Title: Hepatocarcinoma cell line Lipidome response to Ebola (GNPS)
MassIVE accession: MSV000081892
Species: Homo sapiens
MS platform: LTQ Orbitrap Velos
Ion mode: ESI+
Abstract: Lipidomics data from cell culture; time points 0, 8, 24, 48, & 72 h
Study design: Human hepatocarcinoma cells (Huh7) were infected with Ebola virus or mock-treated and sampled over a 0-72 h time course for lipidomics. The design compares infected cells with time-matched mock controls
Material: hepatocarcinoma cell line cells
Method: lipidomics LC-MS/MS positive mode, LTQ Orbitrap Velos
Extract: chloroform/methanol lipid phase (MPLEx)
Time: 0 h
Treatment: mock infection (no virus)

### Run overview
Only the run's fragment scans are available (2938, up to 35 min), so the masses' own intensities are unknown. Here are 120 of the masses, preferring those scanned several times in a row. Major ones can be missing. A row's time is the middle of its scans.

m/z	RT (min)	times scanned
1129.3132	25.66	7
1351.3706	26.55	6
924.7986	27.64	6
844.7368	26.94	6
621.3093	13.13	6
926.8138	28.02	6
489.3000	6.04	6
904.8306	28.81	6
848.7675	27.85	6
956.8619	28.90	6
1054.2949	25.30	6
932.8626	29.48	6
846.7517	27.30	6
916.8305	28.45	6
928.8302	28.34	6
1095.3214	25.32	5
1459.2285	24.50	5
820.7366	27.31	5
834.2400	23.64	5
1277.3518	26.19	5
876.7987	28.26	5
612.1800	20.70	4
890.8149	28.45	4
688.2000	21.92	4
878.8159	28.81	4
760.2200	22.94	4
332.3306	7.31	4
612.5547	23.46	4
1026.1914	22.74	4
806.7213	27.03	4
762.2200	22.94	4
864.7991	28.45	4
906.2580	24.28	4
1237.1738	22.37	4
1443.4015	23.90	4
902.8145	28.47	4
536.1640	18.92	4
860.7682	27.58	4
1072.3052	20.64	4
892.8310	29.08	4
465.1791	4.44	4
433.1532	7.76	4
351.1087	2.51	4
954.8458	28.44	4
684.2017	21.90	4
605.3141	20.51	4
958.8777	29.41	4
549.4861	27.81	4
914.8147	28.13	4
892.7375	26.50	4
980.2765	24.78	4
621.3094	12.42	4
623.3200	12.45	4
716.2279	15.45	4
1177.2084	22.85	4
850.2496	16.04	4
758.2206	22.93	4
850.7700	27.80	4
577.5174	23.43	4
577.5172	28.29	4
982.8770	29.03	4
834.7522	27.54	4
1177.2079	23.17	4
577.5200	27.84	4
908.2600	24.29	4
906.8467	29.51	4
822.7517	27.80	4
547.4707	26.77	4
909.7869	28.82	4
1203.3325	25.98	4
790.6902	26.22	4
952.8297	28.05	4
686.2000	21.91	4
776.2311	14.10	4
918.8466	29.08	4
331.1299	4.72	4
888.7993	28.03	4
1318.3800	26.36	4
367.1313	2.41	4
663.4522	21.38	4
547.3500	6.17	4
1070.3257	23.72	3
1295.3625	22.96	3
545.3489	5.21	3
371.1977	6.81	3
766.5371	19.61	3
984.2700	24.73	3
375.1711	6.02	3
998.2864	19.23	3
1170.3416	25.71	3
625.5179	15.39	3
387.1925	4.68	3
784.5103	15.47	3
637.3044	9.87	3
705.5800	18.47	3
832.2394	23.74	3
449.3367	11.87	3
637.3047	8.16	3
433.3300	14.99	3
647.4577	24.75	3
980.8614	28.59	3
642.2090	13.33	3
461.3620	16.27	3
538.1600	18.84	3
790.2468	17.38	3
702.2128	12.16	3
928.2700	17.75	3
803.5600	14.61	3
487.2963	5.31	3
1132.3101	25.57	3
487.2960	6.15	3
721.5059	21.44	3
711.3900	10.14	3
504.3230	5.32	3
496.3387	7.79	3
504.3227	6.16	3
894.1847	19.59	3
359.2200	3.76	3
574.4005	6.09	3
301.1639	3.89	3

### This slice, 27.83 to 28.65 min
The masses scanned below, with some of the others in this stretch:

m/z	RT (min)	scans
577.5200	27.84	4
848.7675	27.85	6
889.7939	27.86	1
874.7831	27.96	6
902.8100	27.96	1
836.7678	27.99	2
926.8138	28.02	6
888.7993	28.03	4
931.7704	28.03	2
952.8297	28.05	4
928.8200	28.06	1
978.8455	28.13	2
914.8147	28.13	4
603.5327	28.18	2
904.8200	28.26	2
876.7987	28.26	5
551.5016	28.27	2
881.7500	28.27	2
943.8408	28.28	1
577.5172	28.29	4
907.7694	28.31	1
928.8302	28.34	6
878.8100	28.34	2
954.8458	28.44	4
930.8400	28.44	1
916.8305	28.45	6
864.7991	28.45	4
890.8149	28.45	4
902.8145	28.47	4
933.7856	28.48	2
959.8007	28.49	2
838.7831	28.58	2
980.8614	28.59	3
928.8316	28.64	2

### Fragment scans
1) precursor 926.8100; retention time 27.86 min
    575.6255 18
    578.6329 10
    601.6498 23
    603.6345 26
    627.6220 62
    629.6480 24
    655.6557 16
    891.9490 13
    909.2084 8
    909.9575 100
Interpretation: Ion formula probably C59H106NO6+. The selected precursor is its M+2 isotope peak.

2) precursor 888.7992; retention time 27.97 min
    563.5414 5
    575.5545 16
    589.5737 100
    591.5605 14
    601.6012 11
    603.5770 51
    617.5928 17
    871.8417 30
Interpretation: Ion formula probably C56H106NO6+.

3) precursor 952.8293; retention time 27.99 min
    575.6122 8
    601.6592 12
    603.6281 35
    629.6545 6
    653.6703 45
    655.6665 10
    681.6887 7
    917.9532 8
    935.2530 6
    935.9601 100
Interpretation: Ion formula probably C61H110NO6+. Much of the strong signal is not assigned to this ion.

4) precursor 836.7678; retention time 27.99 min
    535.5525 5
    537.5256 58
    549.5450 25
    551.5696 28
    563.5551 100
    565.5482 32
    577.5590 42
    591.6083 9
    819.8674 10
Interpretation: Ion formula C52H102NO6+; adduct and structure open. A better scan would help confirm this.

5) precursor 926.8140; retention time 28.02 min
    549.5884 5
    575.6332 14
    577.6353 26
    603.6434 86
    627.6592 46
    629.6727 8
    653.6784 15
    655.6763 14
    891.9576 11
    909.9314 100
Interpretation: Ion formula probably C59H108NO6+.

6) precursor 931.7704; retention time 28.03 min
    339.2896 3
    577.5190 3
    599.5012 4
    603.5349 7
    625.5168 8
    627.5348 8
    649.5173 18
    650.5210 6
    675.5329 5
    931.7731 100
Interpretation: Likely formula C59H104O6 ([M+Na]+, ion C59H104NaO6+). Class: Glycerolipids.
Assigned peaks:
931.7731: C59H104NaO6+ (precursor)
675.5329: C43H72NaO4+
627.5348: C41H71O4+
603.5349: C39H71O4+
577.5190: C37H69O4+
339.2896: C21H39O3+

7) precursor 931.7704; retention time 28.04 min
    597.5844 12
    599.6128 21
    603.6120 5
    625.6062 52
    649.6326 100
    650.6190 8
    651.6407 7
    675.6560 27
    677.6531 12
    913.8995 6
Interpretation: Ion formula C59H104NaO6+; adduct and structure open. A better scan would help confirm this.

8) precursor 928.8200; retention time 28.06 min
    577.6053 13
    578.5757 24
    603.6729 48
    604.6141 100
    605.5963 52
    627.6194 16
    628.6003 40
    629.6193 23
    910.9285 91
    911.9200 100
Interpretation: Ion formula C59H108NO6+; adduct and structure open. The selected precursor is its M+2 isotope peak.

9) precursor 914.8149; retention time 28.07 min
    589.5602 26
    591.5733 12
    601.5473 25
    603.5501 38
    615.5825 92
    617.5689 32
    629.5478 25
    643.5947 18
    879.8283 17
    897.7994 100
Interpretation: Ion formula probably C58H108NO6+.

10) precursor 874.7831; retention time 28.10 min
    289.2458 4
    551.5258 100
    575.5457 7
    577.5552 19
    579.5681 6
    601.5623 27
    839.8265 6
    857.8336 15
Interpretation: Ion formula probably C55H104NO6+.
Assigned peaks:
577.5552: C38H73O3+

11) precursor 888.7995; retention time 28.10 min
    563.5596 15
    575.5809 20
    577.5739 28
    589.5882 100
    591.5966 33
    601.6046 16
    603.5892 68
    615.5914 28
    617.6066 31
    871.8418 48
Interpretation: Ion formula C56H106NO6+; adduct and structure open. A better scan would help confirm this.

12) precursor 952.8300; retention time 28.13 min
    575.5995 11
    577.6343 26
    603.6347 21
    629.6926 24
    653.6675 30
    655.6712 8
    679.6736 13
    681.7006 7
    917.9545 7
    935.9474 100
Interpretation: Ion formula C61H110NO6+; adduct and structure open. A better scan would help confirm this.

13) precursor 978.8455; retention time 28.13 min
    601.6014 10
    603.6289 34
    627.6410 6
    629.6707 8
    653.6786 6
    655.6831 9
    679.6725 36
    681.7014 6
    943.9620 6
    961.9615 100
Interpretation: Ion formula probably C63H112NO6+. Much of the strong signal is not assigned to this ion.

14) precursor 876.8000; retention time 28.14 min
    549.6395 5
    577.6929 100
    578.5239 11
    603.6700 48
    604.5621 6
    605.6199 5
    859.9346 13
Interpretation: Ion formula probably C55H106NO6+.

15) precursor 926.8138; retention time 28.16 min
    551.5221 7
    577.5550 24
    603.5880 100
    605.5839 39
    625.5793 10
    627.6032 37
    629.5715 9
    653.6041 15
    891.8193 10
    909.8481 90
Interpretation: Comes out with scan 6, and the two masses fit one molecule, C59H104O6, as [M+Na]+ there and [M+NH4]+ here. So this ion is probably C59H108NO6+.

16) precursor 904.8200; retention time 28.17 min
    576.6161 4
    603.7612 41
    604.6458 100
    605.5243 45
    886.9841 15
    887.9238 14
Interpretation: Ion formula probably C57H108NO6+. The selected precursor is its M+2 isotope peak.

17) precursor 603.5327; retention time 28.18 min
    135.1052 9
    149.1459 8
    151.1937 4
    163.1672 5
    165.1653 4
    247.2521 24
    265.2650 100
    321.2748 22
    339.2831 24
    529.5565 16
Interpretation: Ion formula probably C39H71O4+. A better scan would help confirm this. Much of the strong signal is not assigned to this ion.

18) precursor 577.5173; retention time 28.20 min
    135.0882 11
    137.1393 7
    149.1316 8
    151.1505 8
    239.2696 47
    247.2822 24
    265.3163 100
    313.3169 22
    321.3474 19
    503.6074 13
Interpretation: Ion formula probably C37H69O4+. A better scan would help confirm this. Much of the strong signal is not assigned to this ion.

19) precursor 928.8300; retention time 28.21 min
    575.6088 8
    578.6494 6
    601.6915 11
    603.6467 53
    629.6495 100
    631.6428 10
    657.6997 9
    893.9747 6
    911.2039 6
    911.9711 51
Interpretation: Ion formula probably C59H110NO6+.

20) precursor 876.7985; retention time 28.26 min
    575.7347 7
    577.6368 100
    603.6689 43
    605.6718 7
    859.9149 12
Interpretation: Ion formula C55H106NO6+; adduct and structure open. A better scan would help confirm this.

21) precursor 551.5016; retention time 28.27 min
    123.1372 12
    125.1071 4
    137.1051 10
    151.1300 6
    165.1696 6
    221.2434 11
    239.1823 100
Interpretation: Ion formula C35H67O4+; adduct and structure open. A better scan would help confirm this.

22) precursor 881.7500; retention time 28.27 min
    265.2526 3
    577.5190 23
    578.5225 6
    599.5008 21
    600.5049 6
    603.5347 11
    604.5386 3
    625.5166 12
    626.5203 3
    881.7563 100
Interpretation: Likely formula C55H102O6 ([M+Na]+, ion C55H102NaO6+). Class: Glycerolipids.
Assigned peaks:
881.7563: C55H102NaO6+ (precursor)
625.5166: C39H70NaO4+
603.5347: C39H71O4+
599.5008: C37H68NaO4+
577.5190: C37H69O4+
265.2526: C18H33O+

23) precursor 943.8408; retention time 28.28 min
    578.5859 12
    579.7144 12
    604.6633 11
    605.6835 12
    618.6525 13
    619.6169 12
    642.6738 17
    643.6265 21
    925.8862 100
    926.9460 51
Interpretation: Ion formula probably C59H111N2O6+. This ion alone may not settle the call. Much of the strong signal is not assigned to this ion.

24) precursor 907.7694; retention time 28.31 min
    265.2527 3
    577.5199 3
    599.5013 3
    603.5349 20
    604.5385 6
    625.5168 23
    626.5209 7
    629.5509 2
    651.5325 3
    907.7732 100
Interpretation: Likely formula C57H104O6 ([M+Na]+, ion C57H104NaO6+). Class: Glycerolipids.
Assigned peaks:
907.7732: C57H104NaO6+ (precursor)
651.5325: C41H72NaO4+
629.5509: C41H73O4+
603.5349: C39H71O4+
577.5199: C37H69O4+
265.2527: C18H33O+

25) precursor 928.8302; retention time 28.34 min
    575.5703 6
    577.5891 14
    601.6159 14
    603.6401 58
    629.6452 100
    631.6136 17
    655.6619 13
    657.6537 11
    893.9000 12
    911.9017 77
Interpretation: Ion formula probably C59H110NO6+.

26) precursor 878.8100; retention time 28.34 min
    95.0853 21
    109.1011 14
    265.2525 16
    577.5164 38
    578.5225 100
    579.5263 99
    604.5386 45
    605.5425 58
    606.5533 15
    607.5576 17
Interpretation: Ion formula probably C55H106NO6+. The selected precursor is its M+2 isotope peak.

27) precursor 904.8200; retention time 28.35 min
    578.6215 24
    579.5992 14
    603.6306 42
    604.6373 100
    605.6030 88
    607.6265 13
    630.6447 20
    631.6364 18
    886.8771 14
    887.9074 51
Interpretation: Ion formula probably C57H108NO6+. The selected precursor is its M+2 isotope peak.

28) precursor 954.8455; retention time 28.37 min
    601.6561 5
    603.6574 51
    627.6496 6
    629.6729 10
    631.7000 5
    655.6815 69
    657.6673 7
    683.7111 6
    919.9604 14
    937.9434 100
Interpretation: Ion formula C61H112NO6+; adduct and structure open. A better scan would help confirm this.

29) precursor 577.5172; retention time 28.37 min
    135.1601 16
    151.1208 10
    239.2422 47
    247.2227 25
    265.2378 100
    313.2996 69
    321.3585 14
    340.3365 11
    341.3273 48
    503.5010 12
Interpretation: Ion formula C37H69O4+; adduct and structure open. A better scan would help confirm this. Much of the strong signal is not assigned to this ion.

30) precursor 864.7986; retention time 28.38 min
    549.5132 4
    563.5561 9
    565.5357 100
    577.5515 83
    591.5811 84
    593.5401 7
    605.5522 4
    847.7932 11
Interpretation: Ion formula probably C54H106NO6+. A better scan would help confirm this.

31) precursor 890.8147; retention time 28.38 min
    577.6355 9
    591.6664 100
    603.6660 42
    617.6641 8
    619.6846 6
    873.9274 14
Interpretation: Ion formula C56H108NO6+; adduct and structure open. Class: Glycerolipids. A better scan would help confirm this.

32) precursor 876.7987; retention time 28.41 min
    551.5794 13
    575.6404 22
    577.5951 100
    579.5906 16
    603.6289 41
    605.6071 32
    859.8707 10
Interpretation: Ion formula C55H106NO6+; adduct and structure open. A better scan would help confirm this.

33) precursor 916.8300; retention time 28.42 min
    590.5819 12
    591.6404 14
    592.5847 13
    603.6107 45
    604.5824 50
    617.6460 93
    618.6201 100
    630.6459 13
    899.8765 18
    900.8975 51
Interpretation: Ion formula C58H110NO6+; adduct and structure open.

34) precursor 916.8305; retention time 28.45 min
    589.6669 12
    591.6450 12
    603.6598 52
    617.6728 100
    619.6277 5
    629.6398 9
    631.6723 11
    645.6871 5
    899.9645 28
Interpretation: Ion formula probably C58H110NO6+.

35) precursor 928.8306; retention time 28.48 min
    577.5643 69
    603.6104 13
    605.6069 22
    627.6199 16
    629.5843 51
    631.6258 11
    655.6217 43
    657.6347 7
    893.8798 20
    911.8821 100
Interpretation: Ion formula probably C59H110NO6+.

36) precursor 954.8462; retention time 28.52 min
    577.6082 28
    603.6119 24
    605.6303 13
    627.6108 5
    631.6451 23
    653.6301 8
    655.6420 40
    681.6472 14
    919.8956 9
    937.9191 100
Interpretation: Ion formula probably C61H112NO6+.

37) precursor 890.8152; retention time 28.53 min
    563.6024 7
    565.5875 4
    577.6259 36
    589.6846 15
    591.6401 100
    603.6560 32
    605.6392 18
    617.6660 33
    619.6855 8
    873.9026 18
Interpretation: Ion formula probably C56H108NO6+. A better scan would help confirm this.

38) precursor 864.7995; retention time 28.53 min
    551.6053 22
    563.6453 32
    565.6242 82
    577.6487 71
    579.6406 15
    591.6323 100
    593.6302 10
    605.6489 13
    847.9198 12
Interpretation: Ion formula probably C54H106NO6+. A better scan would help confirm this.

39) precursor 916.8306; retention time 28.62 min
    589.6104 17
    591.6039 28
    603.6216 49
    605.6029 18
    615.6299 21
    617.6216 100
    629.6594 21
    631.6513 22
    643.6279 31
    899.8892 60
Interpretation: Ion formula C58H110NO6+; adduct and structure open.

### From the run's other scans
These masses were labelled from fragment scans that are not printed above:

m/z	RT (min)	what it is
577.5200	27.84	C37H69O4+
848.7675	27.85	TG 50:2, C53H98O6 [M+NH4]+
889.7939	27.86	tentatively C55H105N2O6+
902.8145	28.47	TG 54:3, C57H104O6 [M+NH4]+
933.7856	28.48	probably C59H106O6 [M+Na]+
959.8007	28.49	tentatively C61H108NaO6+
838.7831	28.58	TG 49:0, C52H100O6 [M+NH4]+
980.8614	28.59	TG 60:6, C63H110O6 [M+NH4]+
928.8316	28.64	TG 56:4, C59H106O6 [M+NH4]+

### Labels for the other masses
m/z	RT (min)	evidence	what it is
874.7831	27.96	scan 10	tentatively C55H104NO6+
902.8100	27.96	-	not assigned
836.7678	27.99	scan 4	probably C52H102NO6+
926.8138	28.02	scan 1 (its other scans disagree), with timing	probably [M+NH4]+ of the molecule that gives 931.7704 (C59H104O6)
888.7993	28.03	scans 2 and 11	tentatively C56H106NO6+
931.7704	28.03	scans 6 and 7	probably C59H104O6 [M+Na]+
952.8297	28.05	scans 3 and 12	tentatively C61H110NO6+ (the spectrum may be mixed)
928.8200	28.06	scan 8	perhaps an isotope peak of C59H108NO6+
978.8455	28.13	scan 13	tentatively C63H112NO6+ (the spectrum may be mixed)
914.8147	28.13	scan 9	tentatively C58H108NO6+
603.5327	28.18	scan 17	tentatively C39H71O4+ (the spectrum may be mixed)
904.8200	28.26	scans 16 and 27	perhaps an isotope peak of C57H108NO6+
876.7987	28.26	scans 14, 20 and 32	tentatively C55H106NO6+
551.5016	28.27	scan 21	probably C35H67O4+
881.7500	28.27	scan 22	probably C55H102O6 [M+Na]+
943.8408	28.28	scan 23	tentatively C59H111N2O6+ (the spectrum may be mixed)
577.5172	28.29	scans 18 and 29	tentatively C37H69O4+ (the spectrum may be mixed)
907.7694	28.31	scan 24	probably C57H104O6 [M+Na]+
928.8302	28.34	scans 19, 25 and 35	tentatively C59H110NO6+
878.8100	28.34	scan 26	perhaps an isotope peak of C55H106NO6+
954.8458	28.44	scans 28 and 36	probably C61H112NO6+
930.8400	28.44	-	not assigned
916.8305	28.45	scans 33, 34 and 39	probably C58H110NO6+
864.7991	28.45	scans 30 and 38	tentatively C54H106NO6+
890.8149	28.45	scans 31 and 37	probably C56H108NO6+

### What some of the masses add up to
- At 28.03 min, 2 masses probably come from one molecule, C59H104O6: 931.7704 [M+Na]+ and 926.8138 [M+NH4]+.